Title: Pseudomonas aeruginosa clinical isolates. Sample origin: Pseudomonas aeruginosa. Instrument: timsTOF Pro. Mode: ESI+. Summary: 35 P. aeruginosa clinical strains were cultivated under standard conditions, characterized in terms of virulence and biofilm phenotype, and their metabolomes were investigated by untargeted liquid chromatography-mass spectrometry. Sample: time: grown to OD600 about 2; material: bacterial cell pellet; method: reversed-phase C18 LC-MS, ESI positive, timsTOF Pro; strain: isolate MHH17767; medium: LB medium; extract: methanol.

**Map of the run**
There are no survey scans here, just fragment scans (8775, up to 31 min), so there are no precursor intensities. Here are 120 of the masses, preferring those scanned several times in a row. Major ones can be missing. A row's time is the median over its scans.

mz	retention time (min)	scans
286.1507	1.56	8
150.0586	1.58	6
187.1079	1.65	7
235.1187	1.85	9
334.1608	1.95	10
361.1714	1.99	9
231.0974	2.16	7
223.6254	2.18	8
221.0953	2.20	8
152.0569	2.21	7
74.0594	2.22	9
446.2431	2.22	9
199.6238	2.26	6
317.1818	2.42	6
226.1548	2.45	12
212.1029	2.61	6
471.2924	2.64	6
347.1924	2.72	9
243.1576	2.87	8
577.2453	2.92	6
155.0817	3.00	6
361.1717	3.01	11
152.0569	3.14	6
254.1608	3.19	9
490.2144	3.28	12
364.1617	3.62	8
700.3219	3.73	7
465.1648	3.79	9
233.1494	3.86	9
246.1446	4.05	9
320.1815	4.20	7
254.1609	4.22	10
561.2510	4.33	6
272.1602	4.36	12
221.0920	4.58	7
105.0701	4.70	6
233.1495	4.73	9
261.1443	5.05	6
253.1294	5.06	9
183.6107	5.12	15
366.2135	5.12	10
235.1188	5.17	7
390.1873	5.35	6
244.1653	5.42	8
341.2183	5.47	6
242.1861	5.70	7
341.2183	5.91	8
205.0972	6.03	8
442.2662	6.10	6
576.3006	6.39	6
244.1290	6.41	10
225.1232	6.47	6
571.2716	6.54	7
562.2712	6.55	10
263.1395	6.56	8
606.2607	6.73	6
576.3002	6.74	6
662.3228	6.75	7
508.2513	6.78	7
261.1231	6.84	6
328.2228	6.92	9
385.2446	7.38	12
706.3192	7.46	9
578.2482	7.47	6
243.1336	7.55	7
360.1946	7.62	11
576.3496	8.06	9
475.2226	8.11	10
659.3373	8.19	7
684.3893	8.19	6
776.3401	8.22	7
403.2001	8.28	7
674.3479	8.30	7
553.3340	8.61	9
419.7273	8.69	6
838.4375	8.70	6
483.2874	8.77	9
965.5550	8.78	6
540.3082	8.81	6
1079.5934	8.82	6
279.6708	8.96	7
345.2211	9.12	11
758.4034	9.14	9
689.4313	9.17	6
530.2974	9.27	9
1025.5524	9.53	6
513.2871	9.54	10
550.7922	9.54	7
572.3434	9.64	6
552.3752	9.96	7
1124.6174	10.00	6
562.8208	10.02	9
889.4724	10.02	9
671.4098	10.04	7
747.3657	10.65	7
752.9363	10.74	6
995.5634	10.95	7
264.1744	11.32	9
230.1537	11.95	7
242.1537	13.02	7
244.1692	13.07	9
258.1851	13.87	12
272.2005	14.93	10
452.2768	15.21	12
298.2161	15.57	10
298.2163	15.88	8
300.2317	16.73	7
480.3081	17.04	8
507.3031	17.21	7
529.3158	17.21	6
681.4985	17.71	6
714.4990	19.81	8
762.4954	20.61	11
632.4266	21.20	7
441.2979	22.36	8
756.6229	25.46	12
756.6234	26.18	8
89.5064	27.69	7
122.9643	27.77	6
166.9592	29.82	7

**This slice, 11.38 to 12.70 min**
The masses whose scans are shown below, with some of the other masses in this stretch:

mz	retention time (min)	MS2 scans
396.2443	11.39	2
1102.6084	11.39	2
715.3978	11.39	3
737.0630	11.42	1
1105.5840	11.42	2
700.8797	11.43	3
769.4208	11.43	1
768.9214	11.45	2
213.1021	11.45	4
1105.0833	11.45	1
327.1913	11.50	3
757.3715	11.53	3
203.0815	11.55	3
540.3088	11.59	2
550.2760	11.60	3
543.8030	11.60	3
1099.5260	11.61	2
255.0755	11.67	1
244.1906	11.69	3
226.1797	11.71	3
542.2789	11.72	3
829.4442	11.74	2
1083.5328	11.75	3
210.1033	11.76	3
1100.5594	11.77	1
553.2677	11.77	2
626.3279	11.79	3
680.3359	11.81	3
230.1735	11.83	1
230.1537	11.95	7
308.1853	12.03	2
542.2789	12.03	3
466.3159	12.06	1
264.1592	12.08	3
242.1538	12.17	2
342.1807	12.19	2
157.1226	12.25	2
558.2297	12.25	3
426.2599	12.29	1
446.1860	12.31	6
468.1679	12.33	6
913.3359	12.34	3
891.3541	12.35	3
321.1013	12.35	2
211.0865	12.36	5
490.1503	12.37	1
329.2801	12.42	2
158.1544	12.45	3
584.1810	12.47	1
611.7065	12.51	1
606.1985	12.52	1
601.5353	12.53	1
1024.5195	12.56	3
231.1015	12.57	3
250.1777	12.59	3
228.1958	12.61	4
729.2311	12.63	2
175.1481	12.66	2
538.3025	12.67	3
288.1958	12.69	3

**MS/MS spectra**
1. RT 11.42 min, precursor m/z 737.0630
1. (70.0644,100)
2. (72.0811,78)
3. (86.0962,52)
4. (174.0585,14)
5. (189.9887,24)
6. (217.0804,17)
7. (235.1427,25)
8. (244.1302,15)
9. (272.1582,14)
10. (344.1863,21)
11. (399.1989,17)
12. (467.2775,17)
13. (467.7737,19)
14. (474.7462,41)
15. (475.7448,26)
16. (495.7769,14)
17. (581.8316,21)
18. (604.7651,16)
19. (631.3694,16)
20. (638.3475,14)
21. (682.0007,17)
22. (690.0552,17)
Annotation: Fragments with one fitting formula: 86.0962 C5H12N+, 72.0811 C4H10N+, 70.0644 C4H8N+. Possible markers: 86.0962 (leucine or isoleucine immonium), 70.0644 (proline immonium). Formula: undetermined. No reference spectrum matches.

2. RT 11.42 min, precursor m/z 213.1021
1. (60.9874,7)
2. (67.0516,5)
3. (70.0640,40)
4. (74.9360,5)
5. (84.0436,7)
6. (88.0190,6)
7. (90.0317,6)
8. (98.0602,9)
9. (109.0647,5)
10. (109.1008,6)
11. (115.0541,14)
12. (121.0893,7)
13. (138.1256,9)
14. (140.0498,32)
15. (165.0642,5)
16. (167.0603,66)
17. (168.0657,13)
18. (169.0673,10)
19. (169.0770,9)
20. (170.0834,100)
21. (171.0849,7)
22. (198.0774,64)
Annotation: C13H13N2O+; most likely C13H12N2O as [M+H]+. No structure assigned.
Peak assignments:
170.0834 C11H10N2+•
169.0770 C11H9N2+ loss of C2H4O
167.0603 C11H7N2+ loss of C2H6O
140.0498 C10H6N+ loss of C3H7NO
115.0541 C9H7+ loss of C4H6N2O
109.0647 C7H9O+
98.0602 C5H8NO+
84.0436 C4H6NO+
Chance of each structure for C13H12N2O [M+H]+:
25% 6-Methoxyharman, COc1ccc2[nH]c3c(C)nccc3c2c1
8% 7-methoxy-1-methyl-2H-pyrido[3,4-b]indole, COc1ccc2c3cc[nH]c(C)c-3nc2c1
7% Harmine, COc1ccc2c(c1)[nH]c1c(C)nccc12
60% something else

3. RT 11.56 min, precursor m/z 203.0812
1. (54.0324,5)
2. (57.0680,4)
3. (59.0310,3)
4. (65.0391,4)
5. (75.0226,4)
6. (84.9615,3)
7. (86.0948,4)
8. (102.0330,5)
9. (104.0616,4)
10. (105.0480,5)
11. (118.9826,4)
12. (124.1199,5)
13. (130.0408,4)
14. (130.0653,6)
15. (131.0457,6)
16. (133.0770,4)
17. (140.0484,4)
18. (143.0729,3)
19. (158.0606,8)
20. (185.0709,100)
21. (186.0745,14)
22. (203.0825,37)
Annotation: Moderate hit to Vasicinone, O=c1c2ccccc2nc2n1CCC2O; C11H10N2O2 as [M+H]+. The formula is firmer than the structure. Class: Diazanaphthalenes.
Peak assignments:
203.0825 C11H11N2O2+ precursor
185.0709 C11H9N2O+ loss of H2O
158.0606 C10H8NO+ loss of CH3NO
130.0653 C9H8N+ loss of C2H3NO2
102.0330 C7H4N+

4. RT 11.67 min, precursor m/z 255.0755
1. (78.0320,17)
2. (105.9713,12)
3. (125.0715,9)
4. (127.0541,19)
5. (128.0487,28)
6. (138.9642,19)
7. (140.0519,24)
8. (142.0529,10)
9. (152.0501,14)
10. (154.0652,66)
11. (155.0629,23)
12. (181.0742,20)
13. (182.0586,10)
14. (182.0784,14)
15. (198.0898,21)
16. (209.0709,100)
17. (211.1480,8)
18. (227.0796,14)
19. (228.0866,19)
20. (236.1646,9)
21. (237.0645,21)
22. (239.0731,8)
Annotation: C14H11N2O3+; most likely C14H10N2O3 as [M+H]+. No structure assigned.
Peak assignments:
209.0709 C13H9N2O+ loss of CH2O2
154.0652 C11H8N+
152.0501 C11H6N+
142.0529 C9H6N2+•
128.0487 C9H6N+
127.0541 C10H7+

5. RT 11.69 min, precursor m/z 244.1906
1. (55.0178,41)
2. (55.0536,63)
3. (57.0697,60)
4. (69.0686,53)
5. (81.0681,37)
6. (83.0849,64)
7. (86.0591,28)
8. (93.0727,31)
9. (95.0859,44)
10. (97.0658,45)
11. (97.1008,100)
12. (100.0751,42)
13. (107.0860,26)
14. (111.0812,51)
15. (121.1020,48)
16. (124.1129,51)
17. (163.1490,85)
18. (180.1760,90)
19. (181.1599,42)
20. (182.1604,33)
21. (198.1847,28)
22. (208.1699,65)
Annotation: C13H26NO3+; most likely C13H25NO3 as [M+H]+. No structure assigned. Likely class: Fatty Acyls.
Peak assignments:
208.1699 C13H22NO+ loss of 2 H2O
198.1847 C12H24NO+ loss of CH2O2
181.1599 C12H21O+ loss of CH5NO2
163.1490 C12H19+
124.1129 C8H14N+
121.1020 C9H13+
111.0812 C7H11O+
107.0860 C8H11+
100.0751 C5H10NO+
97.1008 C7H13+
97.0658 C6H9O+
95.0859 C7H11+
83.0849 C6H11+
57.0697 C4H9+
55.0536 C4H7+
55.0178 C3H3O+
Chance of each structure for C13H25NO3 [M+H]+:
14% 13-amino-13-oxotridecanoic acid, NC(=O)CCCCCCCCCCCC(=O)O (in silico)
86% something else

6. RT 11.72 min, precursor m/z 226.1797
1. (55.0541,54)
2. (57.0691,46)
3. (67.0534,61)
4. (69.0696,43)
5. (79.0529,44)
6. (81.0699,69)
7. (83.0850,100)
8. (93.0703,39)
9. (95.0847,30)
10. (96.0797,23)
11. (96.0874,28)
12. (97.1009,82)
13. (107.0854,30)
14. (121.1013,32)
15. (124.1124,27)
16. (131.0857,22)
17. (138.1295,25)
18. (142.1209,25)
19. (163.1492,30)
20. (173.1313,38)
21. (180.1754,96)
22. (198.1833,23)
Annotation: Appears at about the same time as scan 5, and the two masses fit one molecule, C13H25NO3, as [M+H]+ there and [M+H-H2O]+ here. The ion is then C13H24NO2+.
Peak assignments:
180.1754 C12H22N+ loss of CH2O2
163.1492 C12H19+ loss of CH5NO2
124.1124 C8H14N+
121.1013 C9H13+
107.0854 C8H11+
97.1009 C7H13+
95.0847 C7H11+
93.0703 C7H9+
83.0850 C6H11+
81.0699 C6H9+
69.0696 C5H9+
67.0534 C5H7+
57.0691 C4H9+
55.0541 C4H7+

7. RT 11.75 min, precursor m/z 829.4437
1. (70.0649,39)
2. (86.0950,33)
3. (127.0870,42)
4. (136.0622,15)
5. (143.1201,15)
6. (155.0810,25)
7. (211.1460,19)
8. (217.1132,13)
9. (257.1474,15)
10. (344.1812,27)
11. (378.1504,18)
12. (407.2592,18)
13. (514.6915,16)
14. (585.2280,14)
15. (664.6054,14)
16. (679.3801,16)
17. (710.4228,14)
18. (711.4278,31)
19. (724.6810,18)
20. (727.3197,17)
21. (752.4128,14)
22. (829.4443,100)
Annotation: Fragments with one fitting formula: 127.0870 C6H11N2O+, 70.0649 C4H8N+. Possible markers: 70.0649 (proline immonium). Formula: undetermined. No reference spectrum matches.

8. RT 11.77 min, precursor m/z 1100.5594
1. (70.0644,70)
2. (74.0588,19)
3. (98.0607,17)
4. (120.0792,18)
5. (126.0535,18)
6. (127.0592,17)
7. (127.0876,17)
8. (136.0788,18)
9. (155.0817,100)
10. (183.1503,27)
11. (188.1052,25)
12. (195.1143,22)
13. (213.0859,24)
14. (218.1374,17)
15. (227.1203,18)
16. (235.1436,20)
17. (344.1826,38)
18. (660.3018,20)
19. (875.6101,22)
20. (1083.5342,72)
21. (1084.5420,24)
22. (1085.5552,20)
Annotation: Mass differences fit NH3 to 1083.5342. Fragments with one fitting formula: 127.0876 C6H11N2O+, 98.0607 C5H8NO+, 70.0644 C4H8N+. Possible markers: 70.0644 (proline immonium). Formula: undetermined. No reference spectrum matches.

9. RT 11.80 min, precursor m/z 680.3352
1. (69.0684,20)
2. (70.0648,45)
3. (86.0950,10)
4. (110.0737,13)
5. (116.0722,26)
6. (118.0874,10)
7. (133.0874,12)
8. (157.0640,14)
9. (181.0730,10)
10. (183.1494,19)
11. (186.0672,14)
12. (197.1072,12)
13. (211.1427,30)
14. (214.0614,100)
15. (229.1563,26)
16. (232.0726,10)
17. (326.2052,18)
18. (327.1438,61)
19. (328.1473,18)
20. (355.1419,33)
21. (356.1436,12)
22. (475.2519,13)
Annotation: Best formula C38H42FN7O4 as [M+H]+; not identified further.
Peak assignments:
355.1419 C18H19N4O4+
229.1563 C9H18FN6+
211.1427 C9H17N5O+•
197.1072 C13H13N2+
183.1494 C10H19N2O+
118.0874 C5H12NO2+
70.0648 C4H8N+

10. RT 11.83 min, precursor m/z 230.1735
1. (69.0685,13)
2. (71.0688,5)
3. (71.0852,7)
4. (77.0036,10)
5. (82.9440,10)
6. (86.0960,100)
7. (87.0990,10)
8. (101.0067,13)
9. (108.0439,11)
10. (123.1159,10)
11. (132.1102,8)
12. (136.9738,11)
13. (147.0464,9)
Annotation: C12H24NO3+; most likely C12H23NO3 as [M+H]+. No structure assigned. Likely class: Carboxylic acids and derivatives. A better scan would help confirm this.
Peak assignments:
108.0439 C6H6NO+
86.0960 C5H12N+
71.0852 C5H11+

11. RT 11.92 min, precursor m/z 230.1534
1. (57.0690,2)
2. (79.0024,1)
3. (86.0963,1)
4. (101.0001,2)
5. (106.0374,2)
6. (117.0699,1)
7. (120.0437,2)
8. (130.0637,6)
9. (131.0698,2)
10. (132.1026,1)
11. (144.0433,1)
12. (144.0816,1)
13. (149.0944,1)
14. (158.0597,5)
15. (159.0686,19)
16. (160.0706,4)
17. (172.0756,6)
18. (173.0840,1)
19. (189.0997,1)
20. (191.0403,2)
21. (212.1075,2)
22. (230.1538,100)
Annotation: C15H20NO+; most likely C15H19NO as [M+H]+. No structure assigned. Likely class: Quinolines and derivatives.
Peak assignments:
230.1538 C15H20NO+ precursor
172.0756 C11H10NO+ loss of C4H10
159.0686 C10H9NO+•
158.0597 C10H8NO+ loss of C5H12
144.0816 C10H10N+ loss of C5H10O
120.0437 C7H6NO+
117.0699 C9H9+
86.0963 C5H12N+
57.0690 C4H9+
Chance of each structure for C15H19NO [M+H]+:
19% 2-hexyl-1H-quinolin-4-one, CCCCCCc1cc(=O)c2ccccc2[nH]1 (in silico)
5% 2-(2,3-dimethylbutyl)quinoline-4-one, CC(C)C(C)Cc1cc(=O)c2ccccc2[nH]1
4% 2-(4-methylpentan-2-yl)-1H-quinolin-4-one, CC(C)CC(C)c1cc(=O)c2ccccc2[nH]1
72% something else

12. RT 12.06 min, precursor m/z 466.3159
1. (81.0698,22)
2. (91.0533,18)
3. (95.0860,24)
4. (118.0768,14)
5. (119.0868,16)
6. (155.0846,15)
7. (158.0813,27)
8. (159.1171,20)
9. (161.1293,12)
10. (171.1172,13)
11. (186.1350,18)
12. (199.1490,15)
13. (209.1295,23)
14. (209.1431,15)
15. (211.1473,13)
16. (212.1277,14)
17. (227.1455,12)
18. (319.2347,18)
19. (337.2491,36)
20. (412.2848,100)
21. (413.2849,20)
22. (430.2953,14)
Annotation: Ion formula C26H44NO6+; adduct and structure open. Likely class: Steroids and steroid derivatives.
Peak assignments:
430.2953 C26H40NO4+ loss of 2 H2O
412.2848 C26H38NO3+ loss of 3 H2O
212.1277 C11H18NO3+
211.1473 C16H19+
199.1490 C15H19+
171.1172 C13H15+
159.1171 C12H15+
158.0813 C7H12NO3+
95.0860 C7H11+
91.0533 C7H7+
81.0698 C6H9+

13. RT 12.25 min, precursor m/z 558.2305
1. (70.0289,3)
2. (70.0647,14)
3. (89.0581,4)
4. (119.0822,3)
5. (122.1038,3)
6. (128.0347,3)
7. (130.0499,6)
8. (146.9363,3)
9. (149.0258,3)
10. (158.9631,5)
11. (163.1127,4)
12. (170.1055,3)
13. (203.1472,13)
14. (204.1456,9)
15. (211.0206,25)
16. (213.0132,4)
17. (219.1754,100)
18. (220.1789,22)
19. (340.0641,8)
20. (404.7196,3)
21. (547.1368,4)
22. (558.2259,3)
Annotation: C25H40N3O7S2+; most likely C25H39N3O7S2 as [M+H]+. No structure assigned. Likely class: Carboxylic acids and derivatives.
Peak assignments:
558.2259 C25H40N3O7S2+ precursor
340.0641 C10H18N3O6S2+
219.1754 C15H23O+
213.0132 C7H5N2O6+
203.1472 C11H23OS+
130.0499 C5H8NO3+
70.0647 C4H8N+
Chance of each structure for C25H39N3O7S2 [M+H]+:
20% CC(C)(C)c1cc(CSSCC(NC(=O)CCC(N)C(=O)O)C(=O)NCC(=O)O)cc(C(C)(C)C)c1O (in silico)
80% something else

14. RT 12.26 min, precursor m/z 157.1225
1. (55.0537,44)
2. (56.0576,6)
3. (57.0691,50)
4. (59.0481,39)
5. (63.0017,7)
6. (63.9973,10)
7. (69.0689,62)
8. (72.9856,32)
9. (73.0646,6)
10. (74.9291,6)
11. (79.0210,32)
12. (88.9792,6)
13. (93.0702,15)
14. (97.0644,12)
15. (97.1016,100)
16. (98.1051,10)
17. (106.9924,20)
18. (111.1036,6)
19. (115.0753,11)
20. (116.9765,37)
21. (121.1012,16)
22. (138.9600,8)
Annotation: Mass differences fit 2 H2O to 121.1012, C3H6 to 115.0753, C2H4O2 to 97.1016. Fragments with one fitting formula: 97.1016 C7H13+, 57.0691 C4H9+, 55.0537 C4H7+. Formula: undetermined. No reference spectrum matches.

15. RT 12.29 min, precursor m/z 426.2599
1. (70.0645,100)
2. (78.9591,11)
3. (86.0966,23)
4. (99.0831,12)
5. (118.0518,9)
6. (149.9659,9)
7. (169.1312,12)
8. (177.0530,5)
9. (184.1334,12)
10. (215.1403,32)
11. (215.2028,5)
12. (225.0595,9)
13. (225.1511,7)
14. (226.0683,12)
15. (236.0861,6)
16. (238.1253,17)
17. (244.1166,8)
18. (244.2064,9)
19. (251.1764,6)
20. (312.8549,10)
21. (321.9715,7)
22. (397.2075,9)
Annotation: Fragments with one fitting formula: 86.0966 C5H12N+, 70.0645 C4H8N+. Possible markers: 86.0966 (leucine or isoleucine immonium), 70.0645 (proline immonium). Formula: undetermined. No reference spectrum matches.

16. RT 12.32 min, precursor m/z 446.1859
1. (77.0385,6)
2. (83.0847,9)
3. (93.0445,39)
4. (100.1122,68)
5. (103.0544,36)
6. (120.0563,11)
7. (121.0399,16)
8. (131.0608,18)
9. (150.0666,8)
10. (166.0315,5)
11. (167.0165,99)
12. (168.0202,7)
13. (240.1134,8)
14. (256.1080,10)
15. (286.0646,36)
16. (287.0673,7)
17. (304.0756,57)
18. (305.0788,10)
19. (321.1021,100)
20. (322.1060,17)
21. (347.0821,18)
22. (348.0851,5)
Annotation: C21H28N5O4S+; most likely C21H27N5O4S as [M+H]+. No structure assigned. Likely class: Benzene and substituted derivatives.
Peak assignments:
347.0821 C15H15N4O4S+ loss of C6H13N
321.1021 C14H17N4O3S+
304.0756 C14H14N3O3S+
286.0646 C14H12N3O2S+
167.0165 C8H7O2S+
166.0315 C8H8NOS+
150.0666 C7H8N3O+
131.0608 C8H7N2+
121.0399 C6H5N2O+
120.0563 C6H6N3+
103.0544 C8H7+
100.1122 C6H14N+
93.0445 C5H5N2+
83.0847 C6H11+
77.0385 C6H5+

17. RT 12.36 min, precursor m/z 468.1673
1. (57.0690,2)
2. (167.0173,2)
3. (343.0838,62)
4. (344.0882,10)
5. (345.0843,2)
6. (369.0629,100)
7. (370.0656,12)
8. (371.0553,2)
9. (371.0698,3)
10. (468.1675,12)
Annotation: Comes out with scan 16, and the two masses fit one molecule, C21H27N5O4S, as [M+H]+ there and [M+Na]+ here. The ion is then C21H27N5NaO4S+.
Peak assignments:
468.1675 C21H27N5NaO4S+ precursor
369.0629 C15H14N4NaO4S+ loss of C6H13N
343.0838 C14H16N4NaO3S+

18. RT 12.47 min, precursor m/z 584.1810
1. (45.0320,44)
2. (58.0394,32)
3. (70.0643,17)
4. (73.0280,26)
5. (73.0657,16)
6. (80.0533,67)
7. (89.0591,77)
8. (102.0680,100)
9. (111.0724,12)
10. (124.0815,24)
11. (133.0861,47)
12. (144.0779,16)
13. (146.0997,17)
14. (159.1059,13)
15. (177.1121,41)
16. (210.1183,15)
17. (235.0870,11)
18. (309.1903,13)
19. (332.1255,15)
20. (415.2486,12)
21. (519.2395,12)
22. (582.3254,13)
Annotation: Fragments with one fitting formula: 89.0591 C4H9O2+, 73.0657 C4H9O+, 73.0280 C3H5O2+, 70.0643 C4H8N+. Possible markers: 89.0591 (polyethylene glycol unit), 70.0643 (proline immonium). Formula: undetermined. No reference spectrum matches.

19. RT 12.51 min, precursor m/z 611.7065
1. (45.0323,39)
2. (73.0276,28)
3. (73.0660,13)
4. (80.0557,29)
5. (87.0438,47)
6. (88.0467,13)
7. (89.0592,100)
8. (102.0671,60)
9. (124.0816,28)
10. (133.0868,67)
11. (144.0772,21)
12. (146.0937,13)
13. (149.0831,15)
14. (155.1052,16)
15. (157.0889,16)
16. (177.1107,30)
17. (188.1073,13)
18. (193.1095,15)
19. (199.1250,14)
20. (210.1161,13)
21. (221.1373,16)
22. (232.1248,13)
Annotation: Fragments with one fitting formula: 133.0868 C6H13O3+, 89.0592 C4H9O2+, 87.0438 C4H7O2+, 73.0276 C3H5O2+. Possible markers: 133.0868 (polyethylene glycol unit), 89.0592 (polyethylene glycol unit). Formula: undetermined. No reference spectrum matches.

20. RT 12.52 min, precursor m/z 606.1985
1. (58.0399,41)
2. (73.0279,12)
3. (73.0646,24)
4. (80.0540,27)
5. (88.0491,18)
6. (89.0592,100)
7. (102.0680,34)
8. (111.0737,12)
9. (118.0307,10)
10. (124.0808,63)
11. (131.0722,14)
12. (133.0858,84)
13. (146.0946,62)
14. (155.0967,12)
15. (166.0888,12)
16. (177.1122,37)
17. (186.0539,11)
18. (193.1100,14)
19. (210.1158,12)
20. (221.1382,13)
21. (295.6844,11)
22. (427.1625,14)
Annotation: Fragments with one fitting formula: 89.0592 C4H9O2+, 73.0279 C3H5O2+. Possible markers: 89.0592 (polyethylene glycol unit). Formula: undetermined. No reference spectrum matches.

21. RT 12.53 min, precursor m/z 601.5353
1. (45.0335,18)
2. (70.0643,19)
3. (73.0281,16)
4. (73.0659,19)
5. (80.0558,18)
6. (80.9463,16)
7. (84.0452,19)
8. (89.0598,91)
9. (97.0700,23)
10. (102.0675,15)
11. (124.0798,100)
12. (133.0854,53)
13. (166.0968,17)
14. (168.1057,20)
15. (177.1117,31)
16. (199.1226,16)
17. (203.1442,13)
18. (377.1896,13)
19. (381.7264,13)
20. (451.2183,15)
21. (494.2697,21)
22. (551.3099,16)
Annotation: Fragments with one fitting formula: 166.0968 C8H12N3O+, 89.0598 C4H9O2+, 84.0452 C4H6NO+, 73.0281 C3H5O2+, 70.0643 C4H8N+, 45.0335 C2H5O+. Possible markers: 89.0598 (polyethylene glycol unit), 84.0452 (glutamate or glutamine fragment), 70.0643 (proline immonium). Formula: undetermined. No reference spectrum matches.

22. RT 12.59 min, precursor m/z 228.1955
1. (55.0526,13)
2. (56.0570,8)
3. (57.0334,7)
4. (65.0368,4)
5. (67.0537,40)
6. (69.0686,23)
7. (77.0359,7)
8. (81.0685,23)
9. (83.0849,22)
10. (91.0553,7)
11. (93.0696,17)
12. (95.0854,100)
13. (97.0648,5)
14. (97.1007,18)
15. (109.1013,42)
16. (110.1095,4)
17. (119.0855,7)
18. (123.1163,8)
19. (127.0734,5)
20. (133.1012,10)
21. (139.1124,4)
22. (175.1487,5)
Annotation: Ion formula C13H26NO2+; adduct and structure open.
Peak assignments:
175.1487 C13H19+ loss of 2 H2O + NH3
139.1124 C9H15O+ loss of C4H11NO
133.1012 C10H13+
123.1163 C9H15+
119.0855 C9H11+
109.1013 C8H13+
97.1007 C7H13+
97.0648 C6H9O+
95.0854 C7H11+
93.0696 C7H9+
91.0553 C7H7+
83.0849 C6H11+
67.0537 C5H7+
57.0334 C3H5O+

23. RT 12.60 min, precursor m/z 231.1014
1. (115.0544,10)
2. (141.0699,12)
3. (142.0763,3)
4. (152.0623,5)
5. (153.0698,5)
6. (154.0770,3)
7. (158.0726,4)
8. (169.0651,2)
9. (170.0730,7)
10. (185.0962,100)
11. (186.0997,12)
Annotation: C14H15O3+; most likely C14H14O3 as [M+H]+. No structure assigned. Likely class: Naphthalenes.
Peak assignments:
185.0962 C13H13O+ loss of CH2O2
153.0698 C12H9+ loss of C2H6O3
141.0699 C11H9+ loss of C3H6O3
115.0544 C9H7+

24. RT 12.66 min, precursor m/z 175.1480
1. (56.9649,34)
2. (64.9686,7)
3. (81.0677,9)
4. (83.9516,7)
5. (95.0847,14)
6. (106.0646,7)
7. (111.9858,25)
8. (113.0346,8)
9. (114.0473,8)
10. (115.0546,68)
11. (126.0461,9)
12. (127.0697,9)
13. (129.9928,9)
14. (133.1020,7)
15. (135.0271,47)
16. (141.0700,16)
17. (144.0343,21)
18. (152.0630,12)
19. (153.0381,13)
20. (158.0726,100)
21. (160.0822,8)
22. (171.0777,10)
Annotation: Best ion formula, uncertain: C13H19+. Possibly formed in the source. Some main peaks are unassigned, so the spectrum may be mixed.

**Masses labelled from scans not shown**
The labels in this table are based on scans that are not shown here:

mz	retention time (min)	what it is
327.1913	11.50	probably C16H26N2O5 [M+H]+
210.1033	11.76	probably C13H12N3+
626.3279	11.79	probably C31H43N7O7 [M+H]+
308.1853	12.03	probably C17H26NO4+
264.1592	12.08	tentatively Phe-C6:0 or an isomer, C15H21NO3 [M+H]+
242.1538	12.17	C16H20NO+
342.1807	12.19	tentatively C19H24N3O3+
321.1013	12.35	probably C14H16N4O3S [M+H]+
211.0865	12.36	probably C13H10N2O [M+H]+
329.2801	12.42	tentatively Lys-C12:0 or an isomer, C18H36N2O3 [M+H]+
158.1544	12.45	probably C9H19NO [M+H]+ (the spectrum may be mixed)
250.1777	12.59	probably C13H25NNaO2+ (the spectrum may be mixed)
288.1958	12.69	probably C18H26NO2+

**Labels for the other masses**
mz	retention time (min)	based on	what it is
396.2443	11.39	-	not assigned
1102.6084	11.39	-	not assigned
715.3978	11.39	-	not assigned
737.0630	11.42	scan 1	not assigned
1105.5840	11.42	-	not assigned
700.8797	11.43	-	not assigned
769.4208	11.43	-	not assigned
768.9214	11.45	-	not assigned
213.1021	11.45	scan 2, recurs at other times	probably C13H12N2O [M+H]+ (perhaps background, or a peak's tail)
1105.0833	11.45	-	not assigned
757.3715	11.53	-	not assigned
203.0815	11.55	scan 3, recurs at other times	tentatively Vasicinone or an isomer, C11H10N2O2 [M+H]+ (perhaps background, or a peak's tail)
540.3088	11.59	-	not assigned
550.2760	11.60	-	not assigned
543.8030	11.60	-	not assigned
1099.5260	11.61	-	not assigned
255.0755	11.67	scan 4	probably C14H10N2O3 [M+H]+
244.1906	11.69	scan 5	probably C13H25NO3 [M+H]+
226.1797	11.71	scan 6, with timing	probably [M+H-H2O]+ of the molecule that gives 244.1906 (C13H25NO3)
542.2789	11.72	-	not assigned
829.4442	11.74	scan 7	not assigned
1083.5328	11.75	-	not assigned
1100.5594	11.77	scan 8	not assigned
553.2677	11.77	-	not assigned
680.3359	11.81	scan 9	probably C38H42FN7O4 [M+H]+
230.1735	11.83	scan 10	probably C12H23NO3 [M+H]+
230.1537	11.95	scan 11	probably C15H19NO [M+H]+
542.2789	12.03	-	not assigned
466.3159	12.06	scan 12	C26H44NO6+
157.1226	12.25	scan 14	not assigned
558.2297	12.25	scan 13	probably C25H39N3O7S2 [M+H]+
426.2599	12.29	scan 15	not assigned
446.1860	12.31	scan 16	probably C21H27N5O4S [M+H]+
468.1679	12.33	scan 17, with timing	probably [M+Na]+ of the molecule that gives 446.1860 (C21H27N5O4S)
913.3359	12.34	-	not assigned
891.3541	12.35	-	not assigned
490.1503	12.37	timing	probably [M+2Na-H]+ of the molecule that gives 446.1860 (C21H27N5O4S)
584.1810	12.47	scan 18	not assigned
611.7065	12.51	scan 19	not assigned
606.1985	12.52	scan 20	not assigned
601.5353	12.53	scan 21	not assigned
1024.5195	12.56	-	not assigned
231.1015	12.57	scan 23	probably C14H14O3 [M+H]+
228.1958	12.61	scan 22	C13H26NO2+
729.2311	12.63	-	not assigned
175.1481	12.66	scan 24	tentatively C13H19+ (the spectrum may be mixed)
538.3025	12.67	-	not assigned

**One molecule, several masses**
- At 11.69 min, 2 masses probably come from one molecule, C13H25NO3: 244.1906 [M+H]+ and 226.1797 [M+H-H2O]+.
- At 12.31 min, 3 masses probably come from one molecule, C21H27N5O4S: 446.1860 [M+H]+, 468.1679 [M+Na]+ and 490.1503 [M+2Na-H]+.